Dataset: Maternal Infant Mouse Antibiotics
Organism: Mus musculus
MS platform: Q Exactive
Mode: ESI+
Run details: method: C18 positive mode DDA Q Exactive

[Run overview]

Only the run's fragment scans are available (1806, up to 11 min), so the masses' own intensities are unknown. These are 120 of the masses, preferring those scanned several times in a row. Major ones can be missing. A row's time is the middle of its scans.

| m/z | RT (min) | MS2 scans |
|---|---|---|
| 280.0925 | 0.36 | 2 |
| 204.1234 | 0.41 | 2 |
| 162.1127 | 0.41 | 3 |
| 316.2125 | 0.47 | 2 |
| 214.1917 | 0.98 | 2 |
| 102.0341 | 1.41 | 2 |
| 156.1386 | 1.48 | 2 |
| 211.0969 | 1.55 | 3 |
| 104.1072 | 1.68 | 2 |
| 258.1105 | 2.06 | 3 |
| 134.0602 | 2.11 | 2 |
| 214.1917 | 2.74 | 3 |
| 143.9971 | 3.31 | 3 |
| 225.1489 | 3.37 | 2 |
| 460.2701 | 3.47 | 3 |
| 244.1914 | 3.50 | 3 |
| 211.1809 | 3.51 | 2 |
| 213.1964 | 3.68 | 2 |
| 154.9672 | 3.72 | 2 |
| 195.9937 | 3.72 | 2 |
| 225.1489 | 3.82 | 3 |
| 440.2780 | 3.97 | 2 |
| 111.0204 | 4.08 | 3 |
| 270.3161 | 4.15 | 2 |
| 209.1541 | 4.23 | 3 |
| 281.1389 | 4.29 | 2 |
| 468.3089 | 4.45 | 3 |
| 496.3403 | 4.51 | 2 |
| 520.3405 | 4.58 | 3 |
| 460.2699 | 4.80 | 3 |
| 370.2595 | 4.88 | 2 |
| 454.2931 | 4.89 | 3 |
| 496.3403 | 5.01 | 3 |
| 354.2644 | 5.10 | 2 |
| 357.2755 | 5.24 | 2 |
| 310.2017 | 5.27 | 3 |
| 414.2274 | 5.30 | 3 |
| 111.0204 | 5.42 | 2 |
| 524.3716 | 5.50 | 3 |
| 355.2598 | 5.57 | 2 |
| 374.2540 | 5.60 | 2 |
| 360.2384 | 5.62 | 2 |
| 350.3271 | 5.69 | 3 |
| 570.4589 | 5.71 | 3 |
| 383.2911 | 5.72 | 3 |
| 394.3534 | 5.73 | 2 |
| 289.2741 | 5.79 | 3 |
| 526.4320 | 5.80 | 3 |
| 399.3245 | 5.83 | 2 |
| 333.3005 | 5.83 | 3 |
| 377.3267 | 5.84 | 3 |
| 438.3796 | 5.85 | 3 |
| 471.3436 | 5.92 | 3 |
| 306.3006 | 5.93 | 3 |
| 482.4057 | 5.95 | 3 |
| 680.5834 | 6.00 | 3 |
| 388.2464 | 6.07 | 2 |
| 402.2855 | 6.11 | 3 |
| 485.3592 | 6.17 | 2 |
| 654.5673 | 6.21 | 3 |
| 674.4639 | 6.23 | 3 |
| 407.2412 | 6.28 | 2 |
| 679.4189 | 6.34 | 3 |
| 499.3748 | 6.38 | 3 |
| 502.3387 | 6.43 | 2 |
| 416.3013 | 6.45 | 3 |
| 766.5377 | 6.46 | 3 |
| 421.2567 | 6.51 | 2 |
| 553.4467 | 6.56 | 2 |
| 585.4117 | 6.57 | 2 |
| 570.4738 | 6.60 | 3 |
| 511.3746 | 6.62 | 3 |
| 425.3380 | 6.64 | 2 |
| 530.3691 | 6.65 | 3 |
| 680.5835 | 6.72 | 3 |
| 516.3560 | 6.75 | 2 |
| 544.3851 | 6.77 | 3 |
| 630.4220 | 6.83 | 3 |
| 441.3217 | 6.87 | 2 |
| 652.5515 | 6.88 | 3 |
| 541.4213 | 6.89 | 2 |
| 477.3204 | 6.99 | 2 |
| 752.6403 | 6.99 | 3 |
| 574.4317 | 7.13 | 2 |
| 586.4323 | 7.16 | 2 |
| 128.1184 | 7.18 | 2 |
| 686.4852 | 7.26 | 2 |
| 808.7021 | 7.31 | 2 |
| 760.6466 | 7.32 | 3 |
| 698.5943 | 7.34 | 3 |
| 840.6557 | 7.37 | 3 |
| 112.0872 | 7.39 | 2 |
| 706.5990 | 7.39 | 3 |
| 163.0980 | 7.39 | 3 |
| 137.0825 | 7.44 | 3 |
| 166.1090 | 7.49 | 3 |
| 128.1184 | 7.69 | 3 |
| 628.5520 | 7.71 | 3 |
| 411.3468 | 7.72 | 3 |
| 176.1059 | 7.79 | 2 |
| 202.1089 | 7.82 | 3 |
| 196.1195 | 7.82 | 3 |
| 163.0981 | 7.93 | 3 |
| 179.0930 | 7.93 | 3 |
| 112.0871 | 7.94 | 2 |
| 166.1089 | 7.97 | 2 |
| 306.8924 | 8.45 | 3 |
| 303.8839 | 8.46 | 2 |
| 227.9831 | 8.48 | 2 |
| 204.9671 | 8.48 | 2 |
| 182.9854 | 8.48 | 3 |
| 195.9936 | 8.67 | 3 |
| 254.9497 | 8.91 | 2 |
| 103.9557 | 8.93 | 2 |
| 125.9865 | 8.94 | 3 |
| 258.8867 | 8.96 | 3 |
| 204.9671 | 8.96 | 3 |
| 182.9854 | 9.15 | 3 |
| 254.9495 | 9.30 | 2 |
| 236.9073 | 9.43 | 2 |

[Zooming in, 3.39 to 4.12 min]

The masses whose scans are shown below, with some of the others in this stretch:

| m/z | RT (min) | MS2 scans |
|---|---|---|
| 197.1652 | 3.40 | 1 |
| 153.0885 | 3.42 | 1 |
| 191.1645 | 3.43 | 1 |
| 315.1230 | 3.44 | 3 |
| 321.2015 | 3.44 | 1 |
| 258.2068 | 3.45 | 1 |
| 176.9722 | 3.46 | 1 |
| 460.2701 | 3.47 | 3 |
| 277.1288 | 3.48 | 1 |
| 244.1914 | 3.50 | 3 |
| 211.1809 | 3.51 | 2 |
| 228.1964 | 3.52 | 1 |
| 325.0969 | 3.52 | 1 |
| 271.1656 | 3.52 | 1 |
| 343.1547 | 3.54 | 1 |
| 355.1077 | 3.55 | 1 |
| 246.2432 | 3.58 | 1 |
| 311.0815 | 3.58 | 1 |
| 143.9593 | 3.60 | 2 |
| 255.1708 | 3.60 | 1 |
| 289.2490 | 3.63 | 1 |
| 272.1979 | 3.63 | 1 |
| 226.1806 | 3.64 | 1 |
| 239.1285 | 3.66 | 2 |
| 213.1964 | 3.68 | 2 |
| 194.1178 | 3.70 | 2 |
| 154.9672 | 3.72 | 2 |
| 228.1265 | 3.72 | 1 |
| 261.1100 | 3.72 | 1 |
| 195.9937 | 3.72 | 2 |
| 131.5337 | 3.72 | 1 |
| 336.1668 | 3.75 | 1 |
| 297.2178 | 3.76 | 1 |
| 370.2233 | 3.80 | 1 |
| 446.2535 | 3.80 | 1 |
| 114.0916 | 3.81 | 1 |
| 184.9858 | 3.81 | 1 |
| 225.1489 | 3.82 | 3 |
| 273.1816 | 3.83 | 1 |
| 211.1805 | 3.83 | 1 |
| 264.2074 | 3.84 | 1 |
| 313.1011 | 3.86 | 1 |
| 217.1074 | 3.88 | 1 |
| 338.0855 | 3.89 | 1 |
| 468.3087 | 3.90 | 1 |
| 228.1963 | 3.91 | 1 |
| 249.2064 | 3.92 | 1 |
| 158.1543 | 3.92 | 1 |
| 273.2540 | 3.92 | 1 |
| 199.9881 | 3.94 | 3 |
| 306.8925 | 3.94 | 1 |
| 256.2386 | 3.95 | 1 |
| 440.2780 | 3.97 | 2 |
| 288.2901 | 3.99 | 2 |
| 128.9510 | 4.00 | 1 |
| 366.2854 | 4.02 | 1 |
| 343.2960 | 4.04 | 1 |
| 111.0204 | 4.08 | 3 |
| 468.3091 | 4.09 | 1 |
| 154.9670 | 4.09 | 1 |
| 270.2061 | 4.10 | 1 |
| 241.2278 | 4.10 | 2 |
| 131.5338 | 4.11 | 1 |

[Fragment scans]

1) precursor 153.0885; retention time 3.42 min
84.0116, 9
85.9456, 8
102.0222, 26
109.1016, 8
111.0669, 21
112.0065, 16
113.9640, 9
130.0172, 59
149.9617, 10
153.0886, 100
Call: Tentative composition C5H9N6+. This spectrum alone may not be enough to confirm it.

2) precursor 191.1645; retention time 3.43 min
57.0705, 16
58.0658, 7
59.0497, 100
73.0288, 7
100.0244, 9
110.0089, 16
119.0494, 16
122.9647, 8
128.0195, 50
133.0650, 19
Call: C10H23O3+; most likely C10H22O3 as [M+H]+. No structure assigned. Likely class: Organooxygen compounds.
Structure candidates for C10H22O3 [M+H]+, most likely first:
- 1-(1-butoxypropan-2-yloxy)propan-2-ol, CCCCOCC(C)OCC(C)O 0.27
- 2-(2-butoxypropoxy)propan-1-ol, CCCCOC(C)COC(C)CO 0.05
- 3-(3-butoxypropoxy)propan-1-ol, CCCCOCCCOCCCO (in silico) 0.03
- 1-(2-butoxypropoxy)propan-2-ol, CCCCOC(C)COCC(C)O 0.03
- other 0.62
Assigned peaks:
- 57.0705 C4H9+ loss of C6H14O3
- 59.0497 C3H7O+ loss of C7H16O2
- 73.0288 C3H5O2+

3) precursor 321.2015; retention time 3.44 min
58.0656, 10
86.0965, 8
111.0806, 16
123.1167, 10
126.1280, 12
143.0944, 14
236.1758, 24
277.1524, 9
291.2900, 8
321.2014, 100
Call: By mass alone: 126.1280 C8H16N+, 123.1167 C9H15+, 111.0806 C7H11O+, 86.0965 C5H12N+, 58.0656 C3H8N+. Often a marker: 86.0965 (leucine or isoleucine immonium); isomers are possible.

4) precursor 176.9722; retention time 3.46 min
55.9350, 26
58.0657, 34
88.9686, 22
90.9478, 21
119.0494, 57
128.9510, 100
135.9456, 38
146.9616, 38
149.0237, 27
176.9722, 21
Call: Likely inorganic or metal-containing ion.

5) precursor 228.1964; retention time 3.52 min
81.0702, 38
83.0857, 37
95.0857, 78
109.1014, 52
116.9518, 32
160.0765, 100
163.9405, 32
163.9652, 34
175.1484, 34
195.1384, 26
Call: Tentative composition C13H26NO2+. Likely class: Carboxylic acids and derivatives.
Assigned peaks:
- 81.0702 C6H9+ loss of C7H17NO2
- 83.0857 C6H11+ loss of C7H15NO2
- 95.0857 C7H11+ loss of C6H15NO2
- 109.1014 C8H13+ loss of C5H13NO2
- 175.1484 C13H19+ loss of 2 H2O + NH3

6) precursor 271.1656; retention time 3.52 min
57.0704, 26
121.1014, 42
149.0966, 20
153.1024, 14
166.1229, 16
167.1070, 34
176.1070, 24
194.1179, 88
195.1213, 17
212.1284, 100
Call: C13H23N2O4+; most likely C13H19NO4 as [M+NH4]+. No structure assigned.
Assigned peaks:
- 57.0704 C4H9+
- 121.1014 C9H13+ loss of C4H10N2O4
- 149.0966 C10H13O+ loss of C3H10N2O3
- 153.1024 C8H13N2O+ loss of C5H10O3
- 166.1229 C10H16NO+ loss of C3H7NO3
- 167.1070 C10H15O2+ loss of C3H8N2O2
- 176.1070 C11H14NO+
- 194.1179 C11H16NO2+ loss of C2H7NO2
- 212.1284 C11H18NO3+ loss of C2H5NO

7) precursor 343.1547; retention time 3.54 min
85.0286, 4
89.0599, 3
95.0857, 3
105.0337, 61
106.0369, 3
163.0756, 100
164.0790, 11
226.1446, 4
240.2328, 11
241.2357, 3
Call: Tentatively Di(propylene glycol) dibenzoate, CC(COCC(C)OC(=O)c1ccccc1)OC(=O)c1ccccc1 (C20H22O5, [M+H]+). Likely class: Benzene and substituted derivatives.
Structure candidates for C20H22O5 [M+H]+, most likely first:
- Di(propylene glycol) dibenzoate, CC(COCC(C)OC(=O)c1ccccc1)OC(=O)c1ccccc1 0.59
- 2-(2-benzoyloxypropoxy)propyl benzoate, CC(COC(=O)c1ccccc1)OCC(C)OC(=O)c1ccccc1 0.11
- 3-(3-benzoyloxypropoxy)propyl benzoate, O=C(OCCCOCCCOC(=O)c1ccccc1)c1ccccc1 0.10
- 2-(1-benzoyloxypropan-2-yloxy)propyl benzoate, CC(COC(=O)c1ccccc1)OC(C)COC(=O)c1ccccc1 0.09
- other 0.11
Assigned peaks:
- 85.0286 C4H5O2+
- 105.0337 C7H5O+
- 163.0756 C10H11O2+ loss of C10H12O3

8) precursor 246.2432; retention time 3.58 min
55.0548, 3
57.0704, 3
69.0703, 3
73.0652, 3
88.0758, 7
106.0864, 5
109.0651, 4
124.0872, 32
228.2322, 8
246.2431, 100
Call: Tentative composition C14H32NO2+.

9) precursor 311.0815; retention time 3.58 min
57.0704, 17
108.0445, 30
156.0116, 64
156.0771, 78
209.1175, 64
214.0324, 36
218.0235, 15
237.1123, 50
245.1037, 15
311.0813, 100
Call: Tentatively Sulfadimethoxine, COc1cc(NS(=O)(=O)c2ccc(N)cc2)nc(OC)n1 (C12H14N4O4S, [M+H]+). Likely class: Benzene and substituted derivatives.
Structure candidates for C12H14N4O4S [M+H]+, most likely first:
- Sulfadimethoxine, COc1cc(NS(=O)(=O)c2ccc(N)cc2)nc(OC)n1 0.69
- sulphamoprine, COc1cc(OC)nc(NS(=O)(=O)c2ccc(N)cc2)n1 0.19
- Sulfadoxine, COc1ncnc(NS(=O)(=O)c2ccc(N)cc2)c1OC 0.05
- other 0.07
Assigned peaks:
- 57.0704 C4H9+
- 108.0445 C6H6NO+
- 156.0116 C6H6NO2S+ loss of C6H9N3O2
- 156.0771 C6H10N3O2+ loss of C6H5NO2S
- 218.0235 C6H8N3O4S+ loss of C6H7N
- 245.1037 C12H13N4O2+ loss of H2O2S
- 311.0813 precursor

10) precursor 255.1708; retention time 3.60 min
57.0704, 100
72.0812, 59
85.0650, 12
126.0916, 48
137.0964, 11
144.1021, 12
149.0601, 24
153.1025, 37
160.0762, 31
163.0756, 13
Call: Ranked ion formulas (unconfirmed): C13H23N2O3+, score 0.66. Under C13H23N2O3+: assigned ions: 163.0756 C10H11O2+, 160.0762 C10H10NO+, 153.1025 C8H13N2O+, 144.1021 C7H14NO2+, 137.0964 C9H13O+, 126.0916 C7H12NO+, 85.0650 C5H9O+, 72.0812 C4H10N+, 57.0704 C4H9+.

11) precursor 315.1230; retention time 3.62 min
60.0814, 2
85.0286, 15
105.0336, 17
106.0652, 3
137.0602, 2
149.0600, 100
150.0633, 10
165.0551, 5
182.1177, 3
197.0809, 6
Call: [M+H]+ of C18H18O5, probably Diethylene glycol dibenzoate, O=C(OCCOCCOC(=O)c1ccccc1)c1ccccc1.
Structure candidates for C18H18O5 [M+H]+, most likely first:
- Diethylene glycol dibenzoate, O=C(OCCOCCOC(=O)c1ccccc1)c1ccccc1 0.81
- other 0.19
Assigned peaks:
- 85.0286 C4H5O2+
- 105.0336 C7H5O+ benzoyl
- 149.0600 C9H9O2+ (*CCOC(=O)c1ccccc1)
- 165.0551 C9H9O3+ (*OCCOC(=O)c1ccccc1)
- 197.0809 C10H13O4+ loss of C8H6O

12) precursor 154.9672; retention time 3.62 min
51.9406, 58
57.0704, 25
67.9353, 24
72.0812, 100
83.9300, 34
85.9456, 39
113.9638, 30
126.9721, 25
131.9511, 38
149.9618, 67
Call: Likely inorganic or metal-containing ion.

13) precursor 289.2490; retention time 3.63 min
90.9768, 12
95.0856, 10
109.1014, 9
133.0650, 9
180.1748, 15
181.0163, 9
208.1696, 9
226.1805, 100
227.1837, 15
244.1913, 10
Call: Tentative composition C15H33N2O3+.
Assigned peaks:
- 95.0856 C7H11+
- 109.1014 C8H13+
- 133.0650 C9H9O+
- 180.1748 C12H22N+
- 208.1696 C13H22NO+
- 226.1805 C13H24NO2+
- 244.1913 C13H26NO3+ loss of C2H7N

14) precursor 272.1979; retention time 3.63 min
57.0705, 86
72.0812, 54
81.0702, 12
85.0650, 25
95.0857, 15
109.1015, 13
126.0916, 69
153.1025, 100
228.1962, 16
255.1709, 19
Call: Neutral losses: NH3 to 255.1709. By mass alone: 153.1025 C8H13N2O+, 126.0916 C7H12NO+, 109.1015 C8H13+, 95.0857 C7H11+, 85.0650 C5H9O+, 81.0702 C6H9+, 72.0812 C4H10N+.

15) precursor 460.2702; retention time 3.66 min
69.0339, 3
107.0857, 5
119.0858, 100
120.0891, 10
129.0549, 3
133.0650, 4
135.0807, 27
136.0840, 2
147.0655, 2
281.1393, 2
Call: Ranked ion formulas (unconfirmed): C26H38NO6+, score 0.83. Under C26H38NO6+: fragment formulas: 135.0807 C9H11O+, 119.0858 C9H11+, 107.0857 C8H11+. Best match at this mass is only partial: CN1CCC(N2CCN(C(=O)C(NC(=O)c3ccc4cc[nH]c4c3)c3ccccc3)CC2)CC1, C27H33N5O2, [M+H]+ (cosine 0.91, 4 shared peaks).

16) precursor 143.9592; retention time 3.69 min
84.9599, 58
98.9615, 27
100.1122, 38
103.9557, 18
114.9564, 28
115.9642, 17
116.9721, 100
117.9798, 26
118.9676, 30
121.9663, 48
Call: Likely inorganic or metal-containing ion.

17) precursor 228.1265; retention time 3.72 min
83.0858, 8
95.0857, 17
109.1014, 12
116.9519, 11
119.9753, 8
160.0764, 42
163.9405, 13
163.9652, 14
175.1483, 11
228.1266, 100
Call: By mass alone: 109.1014 C8H13+, 95.0857 C7H11+, 83.0858 C6H11+.

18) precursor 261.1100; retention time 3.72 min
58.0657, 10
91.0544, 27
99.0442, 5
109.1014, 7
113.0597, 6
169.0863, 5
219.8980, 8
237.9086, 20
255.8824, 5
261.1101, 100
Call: Tentative composition C13H18NaO4+. Another ion of the same compound would help confirm this.
Assigned peaks:
- 91.0544 C7H7+ loss of C6H11NaO4
- 99.0442 C5H7O2+ loss of C8H11NaO2
- 109.1014 C8H13+ loss of C5H5NaO4
- 113.0597 C6H9O2+ loss of C7H9NaO2
- 169.0863 C9H13O3+ loss of C4H5NaO
- 261.1101 precursor

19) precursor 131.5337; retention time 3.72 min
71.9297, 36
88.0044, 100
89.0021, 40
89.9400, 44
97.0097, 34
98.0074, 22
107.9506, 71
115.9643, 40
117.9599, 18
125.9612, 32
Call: Not annotated.

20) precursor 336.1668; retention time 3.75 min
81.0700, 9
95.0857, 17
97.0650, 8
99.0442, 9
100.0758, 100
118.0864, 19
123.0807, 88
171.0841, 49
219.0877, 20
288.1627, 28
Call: Tentative composition C14H26NO8+.
Assigned peaks:
- 81.0700 C6H9+
- 95.0857 C7H11+
- 97.0650 C6H9O+
- 99.0442 C5H7O2+
- 100.0758 C5H10NO+
- 118.0864 C5H12NO2+
- 123.0807 C8H11O+

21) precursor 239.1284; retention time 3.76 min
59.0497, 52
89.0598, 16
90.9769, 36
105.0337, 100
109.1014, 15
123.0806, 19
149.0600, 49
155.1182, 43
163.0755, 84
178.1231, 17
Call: Tentative composition C13H19O4+.
Assigned peaks:
- 59.0497 C3H7O+ loss of C10H12O3
- 89.0598 C4H9O2+ loss of C9H10O2
- 105.0337 C7H5O+ loss of C6H14O3
- 109.1014 C8H13+ loss of C5H6O4
- 123.0806 C8H11O+ loss of C5H8O3
- 149.0600 C9H9O2+ loss of C4H10O2
- 163.0755 C10H11O2+ loss of C3H8O2

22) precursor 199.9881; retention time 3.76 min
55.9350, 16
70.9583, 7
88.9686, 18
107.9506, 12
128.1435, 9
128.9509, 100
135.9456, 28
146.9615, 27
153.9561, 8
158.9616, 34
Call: Likely inorganic or metal-containing ion.

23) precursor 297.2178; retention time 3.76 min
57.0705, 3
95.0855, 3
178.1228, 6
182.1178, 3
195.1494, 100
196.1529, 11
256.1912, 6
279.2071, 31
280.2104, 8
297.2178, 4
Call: Composition C16H29N2O3+; not identified further.
Assigned peaks:
- 178.1228 C11H16NO+ loss of C5H13NO2
- 195.1494 C11H19N2O+ loss of C5H10O2
- 256.1912 C14H26NO3+ loss of C2H3N
- 279.2071 C16H27N2O2+ loss of H2O
- 297.2178 precursor

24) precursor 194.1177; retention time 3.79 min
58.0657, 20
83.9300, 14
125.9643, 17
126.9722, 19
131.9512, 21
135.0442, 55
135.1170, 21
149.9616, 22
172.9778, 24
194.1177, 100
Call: Tentative composition C11H16NO2+. A better scan would help confirm this.

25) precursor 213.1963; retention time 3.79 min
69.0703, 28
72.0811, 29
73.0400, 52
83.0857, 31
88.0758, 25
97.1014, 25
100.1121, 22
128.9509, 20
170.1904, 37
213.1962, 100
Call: C12H25N2O+; most likely C12H24N2O as [M+H]+. No structure assigned.
Structure candidates for C12H24N2O [M+H]+, most likely first:
- C=CCCCCCCCCCNC(N)=O (in silico) 0.12
- 5-nonyl-4,5-dihydro-1,3-oxazol-2-amine, CCCCCCCCCC1CN=C(N)O1 0.08
- other 0.80
Assigned peaks:
- 69.0703 C5H9+ loss of C7H16N2O
- 72.0811 C4H10N+ loss of C8H15NO
- 73.0400 C2H5N2O+ loss of C10H20
- 83.0857 C6H11+ loss of C6H14N2O
- 88.0758 C4H10NO+ loss of C8H15N
- 97.1014 C7H13+ loss of C5H12N2O
- 100.1121 C6H14N+ loss of C6H11NO
- 170.1904 C11H24N+ loss of HNCO
- 213.1962 precursor

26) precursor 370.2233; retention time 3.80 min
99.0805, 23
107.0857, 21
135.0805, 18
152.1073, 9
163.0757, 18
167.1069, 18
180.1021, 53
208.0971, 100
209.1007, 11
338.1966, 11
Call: Neutral losses: CH4O to 338.1966. Ranked ion formulas (unconfirmed): C19H32NO6+, score 0.71. Under C19H32NO6+: fragments: 338.1966 C18H28NO5+, 208.0971 C11H14NO3+, 180.1021 C10H14NO2+, 167.1069 C10H15O2+, 163.0757 C10H11O2+, 152.1073 C9H14NO+, 135.0805 C9H11O+, 107.0857 C8H11+, 99.0805 C6H11O+.

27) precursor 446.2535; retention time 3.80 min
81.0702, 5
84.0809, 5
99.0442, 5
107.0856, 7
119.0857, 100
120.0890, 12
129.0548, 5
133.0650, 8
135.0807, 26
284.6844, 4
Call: C25H36NO6+; most likely C25H32O6 as [M+NH4]+. No structure assigned.
Structure candidates for C25H32O6 [M+NH4]+, most likely first:
- Cc1ccc(C2OC(C(O)CO)C3OC(c4ccc(C)c(C)c4)OC(C)C3O2)cc1C 0.13
- Cc1ccc(C2OC3COC(c4ccc(C(C)C)cc4)OC3C(C(O)CO)O2)cc1C 0.09
- Cc1ccc(C2OCC3OC(c4ccc(C(C)C)cc4)OC(C(O)CO)C3O2)cc1C 0.05
- other 0.73
Assigned peaks:
- 81.0702 C6H9+
- 99.0442 C5H7O2+
- 107.0856 C8H11+
- 119.0857 C9H11+
- 129.0548 C6H9O3+
- 133.0650 C9H9O+
- 135.0807 C9H11O+

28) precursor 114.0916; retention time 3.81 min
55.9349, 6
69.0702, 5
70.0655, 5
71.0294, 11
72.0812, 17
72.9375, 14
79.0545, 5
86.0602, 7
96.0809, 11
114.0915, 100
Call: C6H12NO+; most likely C6H11NO as [M+H]+. No structure assigned.
Structure candidates for C6H11NO [M+H]+, most likely first:
- 3-iminohexan-2-one, CCCC(=N)C(C)=O 0.08
- 2-Acetylpyrrolidine, CC(=O)C1CCCN1 0.05
- 5-iminohexan-2-one, CC(=N)CCC(C)=O 0.03
- other 0.84
Assigned peaks:
- 69.0702 C5H9+ loss of CH3NO
- 70.0655 C4H8N+ loss of C2H4O
- 72.0812 C4H10N+ loss of C2H2O
- 79.0545 C6H7+ loss of H2O + NH3
- 86.0602 C4H8NO+ loss of C2H4
- 96.0809 C6H10N+ loss of H2O
- 114.0915 precursor

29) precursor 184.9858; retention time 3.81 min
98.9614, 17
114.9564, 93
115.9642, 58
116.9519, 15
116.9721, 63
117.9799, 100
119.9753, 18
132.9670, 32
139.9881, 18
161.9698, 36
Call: Likely inorganic or metal-containing ion.

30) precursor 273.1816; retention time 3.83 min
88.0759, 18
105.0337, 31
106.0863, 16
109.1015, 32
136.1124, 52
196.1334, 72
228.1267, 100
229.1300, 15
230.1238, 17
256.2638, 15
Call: By mass alone: 136.1124 C9H14N+, 109.1015 C8H13+, 106.0863 C4H12NO2+, 88.0759 C4H10NO+.

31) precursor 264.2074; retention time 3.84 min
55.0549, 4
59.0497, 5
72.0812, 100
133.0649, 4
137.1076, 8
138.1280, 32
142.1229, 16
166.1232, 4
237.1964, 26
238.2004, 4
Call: Composition C15H26N3O+; not identified further.
Assigned peaks:
- 55.0549 C4H7+
- 59.0497 C3H7O+
- 72.0812 C4H10N+ loss of C11H16N2O
- 133.0649 C9H9O+ loss of C6H17N3
- 137.1076 C8H13N2+ loss of C7H13NO
- 138.1280 C9H16N+ loss of C6H10N2O
- 142.1229 C8H16NO+ loss of C7H10N2
- 166.1232 C10H16NO+ loss of C5H10N2
- 237.1964 C14H25N2O+ loss of HCN

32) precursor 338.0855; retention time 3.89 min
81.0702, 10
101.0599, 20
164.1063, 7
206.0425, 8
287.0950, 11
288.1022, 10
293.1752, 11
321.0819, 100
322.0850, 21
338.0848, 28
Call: By mass alone: 101.0599 C5H9O2+, 81.0702 C6H9+. Ranked ion formulas (unconfirmed): C19H16NO3S+, score 0.31; C8H21NO11P+, score 0.12.

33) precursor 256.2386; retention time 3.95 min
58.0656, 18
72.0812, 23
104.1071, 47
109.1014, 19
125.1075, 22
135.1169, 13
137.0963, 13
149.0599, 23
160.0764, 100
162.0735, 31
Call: By mass alone: 125.1075 C7H13N2+, 109.1014 C8H13+, 104.1071 C5H14NO+, 72.0812 C4H10N+, 58.0656 C3H8N+. Often a marker: 104.1071 (choline); isomers are possible.

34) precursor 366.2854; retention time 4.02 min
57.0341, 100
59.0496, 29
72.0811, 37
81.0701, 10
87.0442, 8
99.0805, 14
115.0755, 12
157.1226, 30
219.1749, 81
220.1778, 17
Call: Composition C18H40NO6+; not identified further. A better scan would help confirm this.
Assigned peaks:
- 57.0341 C3H5O+
- 59.0496 C3H7O+
- 81.0701 C6H9+
- 87.0442 C4H7O2+
- 99.0805 C6H11O+
- 115.0755 C6H11O2+
- 157.1226 C9H17O2+
- 219.1749 C15H23O+

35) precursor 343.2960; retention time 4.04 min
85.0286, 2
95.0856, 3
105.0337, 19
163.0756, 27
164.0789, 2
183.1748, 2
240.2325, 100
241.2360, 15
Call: Composition C19H39N2O3+; not identified further. Likely class: Carboxylic acids and derivatives.
Assigned peaks:
- 105.0337 C7H5O+
- 163.0756 C10H11O2+
- 240.2325 C15H30NO+ loss of C4H9NO2

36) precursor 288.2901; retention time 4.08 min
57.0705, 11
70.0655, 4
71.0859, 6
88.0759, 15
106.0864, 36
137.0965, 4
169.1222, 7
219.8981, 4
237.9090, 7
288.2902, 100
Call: Composition C17H38NO2+; not identified further.
Structure candidates for C17H34O2 [M+NH4]+, most likely first:
- Methyl hexadecanoate, CCCCCCCCCCCCCCCC(=O)OC 0.26
- FA 17:0, CCCCCCCCCCCCCCCCC(=O)O 0.08
- other 0.66
Assigned peaks:
- 57.0705 C4H9+
- 70.0655 C4H8N+
- 71.0859 C5H11+
- 88.0759 C4H10NO+
- 106.0864 C4H12NO2+ loss of C13H26
- 288.2902 precursor

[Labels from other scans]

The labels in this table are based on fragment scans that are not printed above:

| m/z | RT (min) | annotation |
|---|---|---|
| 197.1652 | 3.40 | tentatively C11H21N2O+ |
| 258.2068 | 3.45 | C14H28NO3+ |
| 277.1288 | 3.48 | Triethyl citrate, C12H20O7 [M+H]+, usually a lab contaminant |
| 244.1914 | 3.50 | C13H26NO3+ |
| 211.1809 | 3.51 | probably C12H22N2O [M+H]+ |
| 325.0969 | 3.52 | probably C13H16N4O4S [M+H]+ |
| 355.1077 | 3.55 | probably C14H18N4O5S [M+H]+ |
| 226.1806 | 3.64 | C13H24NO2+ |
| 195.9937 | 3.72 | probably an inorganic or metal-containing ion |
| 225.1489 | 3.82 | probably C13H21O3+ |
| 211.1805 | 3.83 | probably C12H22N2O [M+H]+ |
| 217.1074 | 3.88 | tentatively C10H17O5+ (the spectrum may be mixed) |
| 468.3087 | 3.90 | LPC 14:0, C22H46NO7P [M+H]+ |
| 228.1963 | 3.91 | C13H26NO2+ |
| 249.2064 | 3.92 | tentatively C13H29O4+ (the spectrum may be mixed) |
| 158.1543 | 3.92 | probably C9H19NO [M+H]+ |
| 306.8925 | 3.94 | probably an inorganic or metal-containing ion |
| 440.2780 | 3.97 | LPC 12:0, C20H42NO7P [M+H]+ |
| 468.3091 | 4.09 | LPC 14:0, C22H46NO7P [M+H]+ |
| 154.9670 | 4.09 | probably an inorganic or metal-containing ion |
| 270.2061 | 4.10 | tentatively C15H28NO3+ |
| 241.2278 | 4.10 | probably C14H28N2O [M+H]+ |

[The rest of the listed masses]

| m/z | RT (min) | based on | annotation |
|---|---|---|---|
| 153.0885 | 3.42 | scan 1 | tentatively C5H9N6+ |
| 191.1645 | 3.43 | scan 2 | probably C10H22O3 [M+H]+ |
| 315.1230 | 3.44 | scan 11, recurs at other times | likely Diethylene glycol dibenzoate, C18H18O5 [M+H]+, usually a lab contaminant (perhaps background, or a peak's tail) |
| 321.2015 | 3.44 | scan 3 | unlabelled |
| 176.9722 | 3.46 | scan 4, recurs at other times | probably an inorganic or metal-containing ion (perhaps background, or a peak's tail) |
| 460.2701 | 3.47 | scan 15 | unlabelled |
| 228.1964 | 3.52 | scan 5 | tentatively C13H26NO2+ |
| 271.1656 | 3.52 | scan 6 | probably C13H19NO4 [M+NH4]+ |
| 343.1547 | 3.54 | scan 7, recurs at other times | tentatively Di(propylene glycol) dibenzoate, C20H22O5 [M+H]+, usually a lab contaminant (perhaps background, or a peak's tail) |
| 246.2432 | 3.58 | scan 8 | tentatively C14H32NO2+ |
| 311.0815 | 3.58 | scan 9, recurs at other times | tentatively Sulfadimethoxine, C12H14N4O4S [M+H]+, often an added standard (perhaps background, or a peak's tail) |
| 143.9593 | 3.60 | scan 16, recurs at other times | probably an inorganic or metal-containing ion (perhaps background, or a peak's tail) |
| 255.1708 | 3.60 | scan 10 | unlabelled |
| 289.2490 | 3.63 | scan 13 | tentatively C15H33N2O3+ |
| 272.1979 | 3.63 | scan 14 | unlabelled |
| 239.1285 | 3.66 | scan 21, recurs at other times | tentatively C13H19O4+ (perhaps background, or a peak's tail) |
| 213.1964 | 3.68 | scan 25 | probably C12H24N2O [M+H]+ |
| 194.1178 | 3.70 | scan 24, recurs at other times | tentatively C11H16NO2+ (perhaps background, or a peak's tail) |
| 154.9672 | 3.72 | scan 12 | probably an inorganic or metal-containing ion |
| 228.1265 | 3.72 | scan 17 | unlabelled |
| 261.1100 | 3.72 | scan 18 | tentatively C13H18NaO4+ |
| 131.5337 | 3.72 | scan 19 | unlabelled |
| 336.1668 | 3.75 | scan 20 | tentatively C14H26NO8+ |
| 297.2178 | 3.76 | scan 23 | C16H29N2O3+ |
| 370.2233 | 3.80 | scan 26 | unlabelled |
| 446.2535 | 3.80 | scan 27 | probably C25H32O6 [M+NH4]+ |
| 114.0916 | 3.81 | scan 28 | probably C6H11NO [M+H]+ |
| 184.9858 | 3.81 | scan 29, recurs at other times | probably an inorganic or metal-containing ion (perhaps background, or a peak's tail) |
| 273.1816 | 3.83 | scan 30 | unlabelled |
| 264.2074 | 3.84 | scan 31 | C15H26N3O+ |
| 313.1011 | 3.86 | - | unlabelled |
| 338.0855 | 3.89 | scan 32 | unlabelled |
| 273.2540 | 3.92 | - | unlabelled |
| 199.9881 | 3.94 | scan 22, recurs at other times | probably an inorganic or metal-containing ion (perhaps background, or a peak's tail) |
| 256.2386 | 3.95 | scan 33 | unlabelled |
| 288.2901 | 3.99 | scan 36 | C17H38NO2+ |
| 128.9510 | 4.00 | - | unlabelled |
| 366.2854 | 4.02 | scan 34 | probably C18H40NO6+ |
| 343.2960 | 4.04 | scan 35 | C19H39N2O3+ |
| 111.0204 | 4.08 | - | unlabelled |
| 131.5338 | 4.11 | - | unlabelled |